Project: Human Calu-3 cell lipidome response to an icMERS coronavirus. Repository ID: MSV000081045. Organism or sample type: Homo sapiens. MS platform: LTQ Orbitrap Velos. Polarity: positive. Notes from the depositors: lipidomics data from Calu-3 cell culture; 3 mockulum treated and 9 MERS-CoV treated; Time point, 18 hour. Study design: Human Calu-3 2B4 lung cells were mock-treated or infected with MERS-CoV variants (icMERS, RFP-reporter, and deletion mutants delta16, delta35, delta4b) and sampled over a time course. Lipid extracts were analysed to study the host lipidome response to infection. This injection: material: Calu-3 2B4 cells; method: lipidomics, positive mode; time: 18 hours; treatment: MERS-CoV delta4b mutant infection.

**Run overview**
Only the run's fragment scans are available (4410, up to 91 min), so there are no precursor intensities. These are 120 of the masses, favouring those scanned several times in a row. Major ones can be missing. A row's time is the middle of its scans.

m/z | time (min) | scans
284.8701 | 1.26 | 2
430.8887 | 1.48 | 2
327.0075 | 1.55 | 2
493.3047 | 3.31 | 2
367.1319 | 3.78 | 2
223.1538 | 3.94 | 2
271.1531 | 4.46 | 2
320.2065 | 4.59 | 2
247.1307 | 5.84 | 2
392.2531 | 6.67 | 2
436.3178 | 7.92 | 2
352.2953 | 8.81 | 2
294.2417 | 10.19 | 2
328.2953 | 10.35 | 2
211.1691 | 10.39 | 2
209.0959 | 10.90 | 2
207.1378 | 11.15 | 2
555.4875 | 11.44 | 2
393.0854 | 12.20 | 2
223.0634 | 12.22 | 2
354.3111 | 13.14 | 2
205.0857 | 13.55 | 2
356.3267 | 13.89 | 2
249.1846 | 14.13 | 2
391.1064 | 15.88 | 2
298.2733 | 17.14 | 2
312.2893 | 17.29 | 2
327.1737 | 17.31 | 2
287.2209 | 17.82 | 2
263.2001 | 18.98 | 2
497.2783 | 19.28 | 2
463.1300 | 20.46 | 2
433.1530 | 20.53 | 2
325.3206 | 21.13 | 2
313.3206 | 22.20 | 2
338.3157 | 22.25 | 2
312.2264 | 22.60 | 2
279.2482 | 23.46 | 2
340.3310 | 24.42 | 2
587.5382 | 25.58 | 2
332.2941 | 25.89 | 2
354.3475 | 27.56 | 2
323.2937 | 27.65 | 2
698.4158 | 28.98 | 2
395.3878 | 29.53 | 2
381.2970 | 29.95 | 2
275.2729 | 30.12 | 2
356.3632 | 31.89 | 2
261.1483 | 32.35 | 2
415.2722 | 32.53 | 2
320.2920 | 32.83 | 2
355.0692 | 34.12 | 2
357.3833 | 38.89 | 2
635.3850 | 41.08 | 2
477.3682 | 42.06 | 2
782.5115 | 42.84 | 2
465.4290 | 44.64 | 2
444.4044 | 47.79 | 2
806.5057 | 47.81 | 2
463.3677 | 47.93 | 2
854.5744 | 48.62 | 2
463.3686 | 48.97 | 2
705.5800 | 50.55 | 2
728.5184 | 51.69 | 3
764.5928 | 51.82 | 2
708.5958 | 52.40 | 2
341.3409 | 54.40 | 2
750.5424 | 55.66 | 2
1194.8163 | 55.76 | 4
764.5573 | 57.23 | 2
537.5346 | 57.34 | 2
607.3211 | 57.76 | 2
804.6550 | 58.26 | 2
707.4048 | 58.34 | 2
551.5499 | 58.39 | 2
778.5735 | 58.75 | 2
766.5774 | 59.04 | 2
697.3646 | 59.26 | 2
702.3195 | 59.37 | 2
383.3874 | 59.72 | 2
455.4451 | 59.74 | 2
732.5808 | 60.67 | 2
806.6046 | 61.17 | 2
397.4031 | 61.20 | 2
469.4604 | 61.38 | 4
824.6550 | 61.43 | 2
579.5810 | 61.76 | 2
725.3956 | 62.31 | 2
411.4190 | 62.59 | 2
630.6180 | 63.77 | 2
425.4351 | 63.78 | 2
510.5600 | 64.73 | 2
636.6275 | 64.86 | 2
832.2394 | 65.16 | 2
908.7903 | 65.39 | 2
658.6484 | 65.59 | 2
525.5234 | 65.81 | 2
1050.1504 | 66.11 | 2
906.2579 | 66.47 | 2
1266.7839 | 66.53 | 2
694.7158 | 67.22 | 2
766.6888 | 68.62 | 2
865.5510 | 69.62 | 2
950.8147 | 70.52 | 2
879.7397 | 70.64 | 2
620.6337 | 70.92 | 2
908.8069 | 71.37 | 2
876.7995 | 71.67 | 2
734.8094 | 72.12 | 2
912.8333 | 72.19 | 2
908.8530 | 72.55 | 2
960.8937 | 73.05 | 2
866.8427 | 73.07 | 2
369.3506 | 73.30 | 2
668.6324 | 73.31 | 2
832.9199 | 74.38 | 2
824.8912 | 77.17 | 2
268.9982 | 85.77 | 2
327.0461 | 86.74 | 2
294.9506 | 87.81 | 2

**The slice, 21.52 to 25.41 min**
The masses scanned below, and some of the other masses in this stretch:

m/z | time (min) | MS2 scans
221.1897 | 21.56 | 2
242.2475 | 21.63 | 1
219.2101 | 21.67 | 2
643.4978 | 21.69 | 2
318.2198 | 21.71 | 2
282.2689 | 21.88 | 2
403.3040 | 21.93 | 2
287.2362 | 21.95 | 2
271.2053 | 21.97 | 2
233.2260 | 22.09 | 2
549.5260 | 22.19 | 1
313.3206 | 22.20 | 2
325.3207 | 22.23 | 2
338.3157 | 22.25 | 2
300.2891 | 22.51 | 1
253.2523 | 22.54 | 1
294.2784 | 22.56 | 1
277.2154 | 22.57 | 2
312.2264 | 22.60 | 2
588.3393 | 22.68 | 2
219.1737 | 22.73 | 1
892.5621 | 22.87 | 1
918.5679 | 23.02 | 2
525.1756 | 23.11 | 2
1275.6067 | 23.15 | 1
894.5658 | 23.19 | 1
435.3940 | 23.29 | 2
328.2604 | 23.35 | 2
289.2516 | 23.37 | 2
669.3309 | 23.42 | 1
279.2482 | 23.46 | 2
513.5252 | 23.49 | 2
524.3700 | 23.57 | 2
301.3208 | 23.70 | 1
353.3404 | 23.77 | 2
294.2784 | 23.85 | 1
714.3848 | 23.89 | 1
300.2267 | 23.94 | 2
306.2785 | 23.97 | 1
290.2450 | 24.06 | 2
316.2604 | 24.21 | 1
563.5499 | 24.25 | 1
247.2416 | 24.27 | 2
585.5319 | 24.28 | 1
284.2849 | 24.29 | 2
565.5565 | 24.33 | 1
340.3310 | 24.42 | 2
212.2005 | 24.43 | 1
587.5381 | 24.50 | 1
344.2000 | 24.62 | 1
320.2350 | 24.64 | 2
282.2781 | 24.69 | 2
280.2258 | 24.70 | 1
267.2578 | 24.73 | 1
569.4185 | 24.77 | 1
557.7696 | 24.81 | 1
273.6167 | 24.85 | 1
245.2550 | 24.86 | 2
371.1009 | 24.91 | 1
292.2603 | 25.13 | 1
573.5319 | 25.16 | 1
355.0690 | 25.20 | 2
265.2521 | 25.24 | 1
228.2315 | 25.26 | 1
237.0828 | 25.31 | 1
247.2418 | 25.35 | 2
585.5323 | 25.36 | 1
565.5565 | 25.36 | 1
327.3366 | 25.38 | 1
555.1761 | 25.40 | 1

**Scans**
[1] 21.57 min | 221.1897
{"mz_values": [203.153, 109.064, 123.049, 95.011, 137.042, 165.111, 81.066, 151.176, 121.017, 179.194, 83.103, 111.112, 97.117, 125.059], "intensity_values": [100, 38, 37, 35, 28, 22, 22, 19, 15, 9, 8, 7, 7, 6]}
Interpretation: Ion formula probably C15H25O+. Some main peaks are unassigned, so the spectrum may be mixed.

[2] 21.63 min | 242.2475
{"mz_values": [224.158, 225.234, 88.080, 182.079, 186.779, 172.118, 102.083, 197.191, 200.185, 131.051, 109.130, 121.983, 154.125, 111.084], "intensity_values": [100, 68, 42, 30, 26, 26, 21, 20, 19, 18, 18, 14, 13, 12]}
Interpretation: Unassigned.

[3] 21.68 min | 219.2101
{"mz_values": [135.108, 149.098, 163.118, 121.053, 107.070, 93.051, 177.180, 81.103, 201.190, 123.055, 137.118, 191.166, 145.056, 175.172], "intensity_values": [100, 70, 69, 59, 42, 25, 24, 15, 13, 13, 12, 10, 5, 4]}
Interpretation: The ion is C16H27+. This scan alone may not settle the call. Some main peaks are unassigned, so the spectrum may be mixed.

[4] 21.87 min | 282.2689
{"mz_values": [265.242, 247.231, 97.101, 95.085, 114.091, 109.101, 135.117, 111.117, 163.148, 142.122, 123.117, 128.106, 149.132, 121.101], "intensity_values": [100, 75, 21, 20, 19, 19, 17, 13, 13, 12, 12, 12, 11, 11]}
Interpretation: Neutral losses: NH3 to 265.242.

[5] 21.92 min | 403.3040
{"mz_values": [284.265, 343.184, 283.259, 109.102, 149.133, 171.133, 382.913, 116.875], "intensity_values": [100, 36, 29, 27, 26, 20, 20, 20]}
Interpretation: Ion formula probably C22H43O6+. This scan alone may not settle the call.

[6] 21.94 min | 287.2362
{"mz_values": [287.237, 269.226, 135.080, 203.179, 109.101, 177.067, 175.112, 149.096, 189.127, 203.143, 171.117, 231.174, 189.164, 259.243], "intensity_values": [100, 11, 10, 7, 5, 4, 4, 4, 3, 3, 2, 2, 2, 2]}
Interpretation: Tentatively the lipid FA 20:4 (C20H32O2, [M+H-H2O]+).
Peaks:
- 287.237: precursor
- 269.226: C20H29+
- 259.243: C19H31+
- 231.174: C16H23O+
- 203.179: C15H23+
- 203.143: C14H19O+
- 189.164: C14H21+
- 189.127: C13H17O+
- 175.112: C12H15O+
- 171.117: C13H15+
- 149.096: C10H13O+
- 135.080: C9H11O+
- 109.101: C8H13+

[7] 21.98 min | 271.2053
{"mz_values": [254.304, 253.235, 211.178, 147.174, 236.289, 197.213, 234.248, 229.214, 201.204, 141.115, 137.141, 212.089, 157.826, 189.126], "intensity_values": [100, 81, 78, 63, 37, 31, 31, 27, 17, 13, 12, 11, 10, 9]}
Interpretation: The ion is C19H27O+. This scan alone may not settle the call. Some main peaks are unassigned, so the spectrum may be mixed.

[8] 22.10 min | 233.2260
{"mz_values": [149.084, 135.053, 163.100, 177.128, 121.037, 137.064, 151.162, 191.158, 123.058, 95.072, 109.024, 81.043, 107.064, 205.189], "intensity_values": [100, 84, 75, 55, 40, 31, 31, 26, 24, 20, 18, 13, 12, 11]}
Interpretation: The ion is C17H29+. This scan alone may not settle the call. Some main peaks are unassigned, so the spectrum may be mixed.

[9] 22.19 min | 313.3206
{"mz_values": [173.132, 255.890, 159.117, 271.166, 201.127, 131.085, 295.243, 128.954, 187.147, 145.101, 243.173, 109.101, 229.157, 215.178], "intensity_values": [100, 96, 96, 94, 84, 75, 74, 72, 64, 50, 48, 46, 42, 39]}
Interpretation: Ion formula probably C19H41N2O+. This scan alone may not settle the call.

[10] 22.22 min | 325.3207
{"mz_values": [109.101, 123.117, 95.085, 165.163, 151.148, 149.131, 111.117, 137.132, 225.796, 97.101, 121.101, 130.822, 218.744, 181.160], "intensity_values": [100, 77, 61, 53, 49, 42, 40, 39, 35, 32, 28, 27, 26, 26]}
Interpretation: Ion formula probably C20H41N2O+.
Peaks:
- 165.163: C12H21+
- 151.148: C11H19+
- 137.132: C10H17+
- 123.117: C9H15+
- 121.101: C9H13+
- 111.117: C8H15+
- 109.101: C8H13+
- 97.101: C7H13+
- 95.085: C7H11+

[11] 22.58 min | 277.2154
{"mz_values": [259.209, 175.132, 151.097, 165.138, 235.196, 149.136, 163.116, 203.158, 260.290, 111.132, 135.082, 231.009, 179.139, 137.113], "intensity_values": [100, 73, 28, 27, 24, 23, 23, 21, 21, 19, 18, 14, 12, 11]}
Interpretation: The ion is C18H29O2+. This scan alone may not settle the call. Some main peaks are unassigned, so the spectrum may be mixed.

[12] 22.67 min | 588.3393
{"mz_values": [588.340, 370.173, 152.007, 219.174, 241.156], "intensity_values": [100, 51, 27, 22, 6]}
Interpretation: [M+Na]+ of C33H47N3O5, probably CC(C)(C)c1cc(Cn2c(=O)[nH]c(=O)n(Cc3cc(C(C)(C)C)c(O)c(C(C)(C)C)c3)c2=O)cc(C(C)(C)C)c1O. Likely class: Benzene and substituted derivatives.
Peaks:
- 588.340: precursor
- 370.173: C18H25N3NaO4+
- 241.156: C15H22NaO+
- 219.174: C15H23O+ from *Cc1cc(C(C)(C)C)c(O)c(C(C)(C)C)c1
- 152.007: C3H3N3NaO3+
Possible structures for C33H47N3O5 [M+Na]+ (probability):
- CC(C)(C)c1cc(Cn2c(=O)[nH]c(=O)n(Cc3cc(C(C)(C)C)c(O)c(C(C)(C)C)c3)c2=O)cc(C(C)(C)C)c1O, p=0.75
- not listed, p=0.25

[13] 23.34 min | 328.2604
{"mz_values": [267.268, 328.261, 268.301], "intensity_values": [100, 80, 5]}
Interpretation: Tentatively the lipid FA 20:3 amide (C20H35NO, [M+Na]+). This ion alone may not settle the call.

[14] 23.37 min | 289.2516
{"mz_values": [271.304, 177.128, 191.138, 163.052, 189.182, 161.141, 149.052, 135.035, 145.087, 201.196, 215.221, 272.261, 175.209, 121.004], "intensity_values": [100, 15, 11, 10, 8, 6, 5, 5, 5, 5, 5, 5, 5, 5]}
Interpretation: The ion is C20H33O+. This scan alone may not settle the call. Some main peaks are unassigned, so the spectrum may be mixed.

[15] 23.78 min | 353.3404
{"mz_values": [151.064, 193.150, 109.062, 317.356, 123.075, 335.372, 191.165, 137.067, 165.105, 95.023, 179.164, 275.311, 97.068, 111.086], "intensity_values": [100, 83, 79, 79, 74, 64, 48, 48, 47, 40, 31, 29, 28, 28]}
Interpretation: The ion is C23H45O2+. This scan alone may not settle the call. Some main peaks are unassigned, so the spectrum may be mixed.

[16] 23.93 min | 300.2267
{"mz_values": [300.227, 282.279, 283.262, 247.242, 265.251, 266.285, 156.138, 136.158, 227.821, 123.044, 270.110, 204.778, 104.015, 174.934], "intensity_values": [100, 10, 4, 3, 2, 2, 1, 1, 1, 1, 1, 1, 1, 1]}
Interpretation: Unassigned.

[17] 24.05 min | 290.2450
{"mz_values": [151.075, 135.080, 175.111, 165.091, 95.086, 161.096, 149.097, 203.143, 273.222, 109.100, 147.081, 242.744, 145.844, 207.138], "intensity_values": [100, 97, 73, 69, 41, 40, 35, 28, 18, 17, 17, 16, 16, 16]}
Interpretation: Low-mass fragments fit 95.086 C7H11+.

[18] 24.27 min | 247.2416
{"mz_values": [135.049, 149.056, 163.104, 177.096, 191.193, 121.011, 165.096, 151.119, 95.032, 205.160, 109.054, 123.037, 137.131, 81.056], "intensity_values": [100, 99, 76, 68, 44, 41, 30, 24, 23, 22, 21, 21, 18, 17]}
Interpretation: The ion is C18H31+. This scan alone may not settle the call. Some main peaks are unassigned, so the spectrum may be mixed.

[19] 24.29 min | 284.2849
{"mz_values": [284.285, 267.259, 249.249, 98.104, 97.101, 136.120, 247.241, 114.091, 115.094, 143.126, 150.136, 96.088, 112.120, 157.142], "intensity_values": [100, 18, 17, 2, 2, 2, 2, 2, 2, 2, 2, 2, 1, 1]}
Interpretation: Neutral losses: NH3 to 267.259, H2O + NH3 to 249.249.

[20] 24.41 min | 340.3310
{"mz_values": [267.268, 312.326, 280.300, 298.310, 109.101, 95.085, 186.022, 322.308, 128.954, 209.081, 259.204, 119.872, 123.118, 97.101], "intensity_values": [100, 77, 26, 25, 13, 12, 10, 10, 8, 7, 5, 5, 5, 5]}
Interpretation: Ranked ion formulas (unconfirmed): C20H42N3O+ 0.68. Top candidate: [M+H]+ of C20H41N3O. Assuming C20H42N3O+: assigned ions: 298.310 C19H40NO+, 280.300 C19H38N+, 267.268 C18H35O+, 123.118 C9H15+, 109.101 C8H13+, 97.101 C7H13+, 95.085 C7H11+.

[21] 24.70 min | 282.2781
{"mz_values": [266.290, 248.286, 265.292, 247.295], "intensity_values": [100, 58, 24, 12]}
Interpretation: Ion formula probably C18H36NO+. This scan alone may not settle the call. Some main peaks are unassigned, so the spectrum may be mixed.

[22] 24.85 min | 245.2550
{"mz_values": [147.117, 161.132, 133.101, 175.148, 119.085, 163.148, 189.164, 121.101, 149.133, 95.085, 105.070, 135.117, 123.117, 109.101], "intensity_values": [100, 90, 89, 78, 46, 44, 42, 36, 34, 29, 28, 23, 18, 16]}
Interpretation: Unknown.

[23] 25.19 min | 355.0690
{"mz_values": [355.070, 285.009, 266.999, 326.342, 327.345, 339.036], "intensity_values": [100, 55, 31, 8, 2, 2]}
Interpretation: Reads as siloxane background ion.

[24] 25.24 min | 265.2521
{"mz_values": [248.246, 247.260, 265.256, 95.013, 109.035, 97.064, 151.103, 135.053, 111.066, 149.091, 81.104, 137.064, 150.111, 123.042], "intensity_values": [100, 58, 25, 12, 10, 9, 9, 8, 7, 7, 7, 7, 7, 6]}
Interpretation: The ion is C18H33O+. This scan alone may not settle the call. Some main peaks are unassigned, so the spectrum may be mixed.

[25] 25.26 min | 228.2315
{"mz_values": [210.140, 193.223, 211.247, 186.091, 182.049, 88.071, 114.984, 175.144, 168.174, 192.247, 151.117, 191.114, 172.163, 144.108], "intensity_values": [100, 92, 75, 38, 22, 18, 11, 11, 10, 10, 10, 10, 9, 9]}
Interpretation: Ion formula probably C14H30NO+. This scan alone may not settle the call. Some main peaks are unassigned, so the spectrum may be mixed.

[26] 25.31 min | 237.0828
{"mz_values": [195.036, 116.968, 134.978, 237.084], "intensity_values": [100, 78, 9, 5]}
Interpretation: Reads as inorganic or metal-containing ion.

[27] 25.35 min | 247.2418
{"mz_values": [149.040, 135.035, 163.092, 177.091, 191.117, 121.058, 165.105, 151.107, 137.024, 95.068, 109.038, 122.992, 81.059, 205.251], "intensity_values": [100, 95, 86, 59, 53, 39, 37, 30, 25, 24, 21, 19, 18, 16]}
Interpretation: The ion is C18H31+. This scan alone may not settle the call. Some main peaks are unassigned, so the spectrum may be mixed.

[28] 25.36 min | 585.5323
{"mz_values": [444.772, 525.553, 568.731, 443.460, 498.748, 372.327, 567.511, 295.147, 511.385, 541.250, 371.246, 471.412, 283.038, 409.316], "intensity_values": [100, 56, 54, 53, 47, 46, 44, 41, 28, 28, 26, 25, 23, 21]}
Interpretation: The ion is C36H70N2NaO2+. This ion alone may not settle the call. Some main peaks are unassigned, so the spectrum may be mixed.

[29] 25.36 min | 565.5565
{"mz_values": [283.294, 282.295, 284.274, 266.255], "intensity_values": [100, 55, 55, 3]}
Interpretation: Ion formula probably C36H71N2O2+. The selected precursor is its M+2 isotope peak.

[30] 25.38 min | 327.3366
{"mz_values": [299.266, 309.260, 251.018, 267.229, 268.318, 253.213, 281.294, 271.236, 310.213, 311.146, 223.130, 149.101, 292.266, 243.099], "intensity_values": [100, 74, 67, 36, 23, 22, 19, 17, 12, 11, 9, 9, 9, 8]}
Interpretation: The ion is C20H43N2O+. This scan alone may not settle the call. Some main peaks are unassigned, so the spectrum may be mixed.

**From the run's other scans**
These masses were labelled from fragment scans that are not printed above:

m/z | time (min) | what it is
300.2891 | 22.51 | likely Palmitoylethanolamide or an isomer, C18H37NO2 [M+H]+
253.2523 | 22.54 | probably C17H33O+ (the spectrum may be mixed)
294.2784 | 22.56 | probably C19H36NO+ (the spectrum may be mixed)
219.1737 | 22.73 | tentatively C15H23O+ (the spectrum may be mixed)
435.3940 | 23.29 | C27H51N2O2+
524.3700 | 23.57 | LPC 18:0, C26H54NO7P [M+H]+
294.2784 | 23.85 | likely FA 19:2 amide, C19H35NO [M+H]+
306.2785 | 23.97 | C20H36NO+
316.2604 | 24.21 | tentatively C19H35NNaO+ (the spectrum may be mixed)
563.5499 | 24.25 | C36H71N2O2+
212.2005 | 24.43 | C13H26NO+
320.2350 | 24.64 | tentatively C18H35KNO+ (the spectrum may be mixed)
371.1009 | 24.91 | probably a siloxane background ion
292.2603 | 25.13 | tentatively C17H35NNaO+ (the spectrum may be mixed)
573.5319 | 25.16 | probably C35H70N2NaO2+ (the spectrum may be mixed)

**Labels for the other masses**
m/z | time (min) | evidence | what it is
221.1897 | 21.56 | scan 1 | tentatively C15H25O+ (the spectrum may be mixed)
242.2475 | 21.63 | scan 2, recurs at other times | no label (perhaps background, or a peak's tail)
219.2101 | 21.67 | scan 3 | probably C16H27+ (the spectrum may be mixed)
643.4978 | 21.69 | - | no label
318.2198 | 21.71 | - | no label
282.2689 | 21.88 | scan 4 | no label
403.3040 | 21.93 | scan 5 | tentatively C22H43O6+
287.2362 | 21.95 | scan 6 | tentatively FA 20:4, C20H32O2 [M+H-H2O]+
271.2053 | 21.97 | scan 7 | probably C19H27O+ (the spectrum may be mixed)
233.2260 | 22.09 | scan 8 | probably C17H29+ (the spectrum may be mixed)
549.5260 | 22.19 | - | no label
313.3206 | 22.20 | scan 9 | tentatively C19H41N2O+
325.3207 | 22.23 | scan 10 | tentatively C20H41N2O+
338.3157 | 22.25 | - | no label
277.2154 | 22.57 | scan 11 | probably C18H29O2+ (the spectrum may be mixed)
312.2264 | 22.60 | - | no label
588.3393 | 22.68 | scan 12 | likely CC(C)(C)c1cc(Cn2c(=O)[nH]c(=O)n(Cc3cc(C(C)(C)C)c(O)c(C(C)(C)C)c3)c2=O)cc(C(C)(C)C)c1O, C33H47N3O5 [M+Na]+, usually a lab contaminant
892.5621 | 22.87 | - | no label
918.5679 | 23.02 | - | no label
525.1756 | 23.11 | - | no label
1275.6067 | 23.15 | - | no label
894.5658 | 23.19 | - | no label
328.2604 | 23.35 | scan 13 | tentatively FA 20:3 amide, C20H35NO [M+Na]+
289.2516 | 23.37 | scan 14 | probably C20H33O+ (the spectrum may be mixed)
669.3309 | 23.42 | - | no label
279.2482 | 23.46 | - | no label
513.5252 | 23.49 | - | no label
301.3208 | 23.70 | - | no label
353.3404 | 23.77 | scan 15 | probably C23H45O2+ (the spectrum may be mixed)
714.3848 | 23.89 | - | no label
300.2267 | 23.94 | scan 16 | no label
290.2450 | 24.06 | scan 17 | no label
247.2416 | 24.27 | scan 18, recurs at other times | probably C18H31+ (the spectrum may be mixed) (perhaps background, or a peak's tail)
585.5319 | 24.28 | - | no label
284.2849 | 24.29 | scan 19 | no label
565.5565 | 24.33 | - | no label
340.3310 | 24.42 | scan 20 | no label
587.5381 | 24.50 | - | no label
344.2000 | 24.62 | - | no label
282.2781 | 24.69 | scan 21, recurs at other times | tentatively C18H36NO+ (the spectrum may be mixed) (perhaps background, or a peak's tail)
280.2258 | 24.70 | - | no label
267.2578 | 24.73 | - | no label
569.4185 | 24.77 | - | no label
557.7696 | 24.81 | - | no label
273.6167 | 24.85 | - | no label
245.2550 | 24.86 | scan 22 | no label
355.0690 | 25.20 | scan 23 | probably a siloxane background ion
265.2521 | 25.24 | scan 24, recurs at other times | probably C18H33O+ (the spectrum may be mixed) (perhaps background, or a peak's tail)
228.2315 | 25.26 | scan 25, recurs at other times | tentatively C14H30NO+ (the spectrum may be mixed) (perhaps background, or a peak's tail)
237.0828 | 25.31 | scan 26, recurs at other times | probably an inorganic or metal-containing ion (perhaps background, or a peak's tail)
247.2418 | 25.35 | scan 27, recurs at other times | probably C18H31+ (the spectrum may be mixed) (perhaps background, or a peak's tail)
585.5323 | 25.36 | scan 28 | probably C36H70N2NaO2+ (the spectrum may be mixed)
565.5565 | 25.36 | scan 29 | perhaps an isotope peak of C36H71N2O2+
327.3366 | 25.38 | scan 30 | probably C20H43N2O+ (the spectrum may be mixed)
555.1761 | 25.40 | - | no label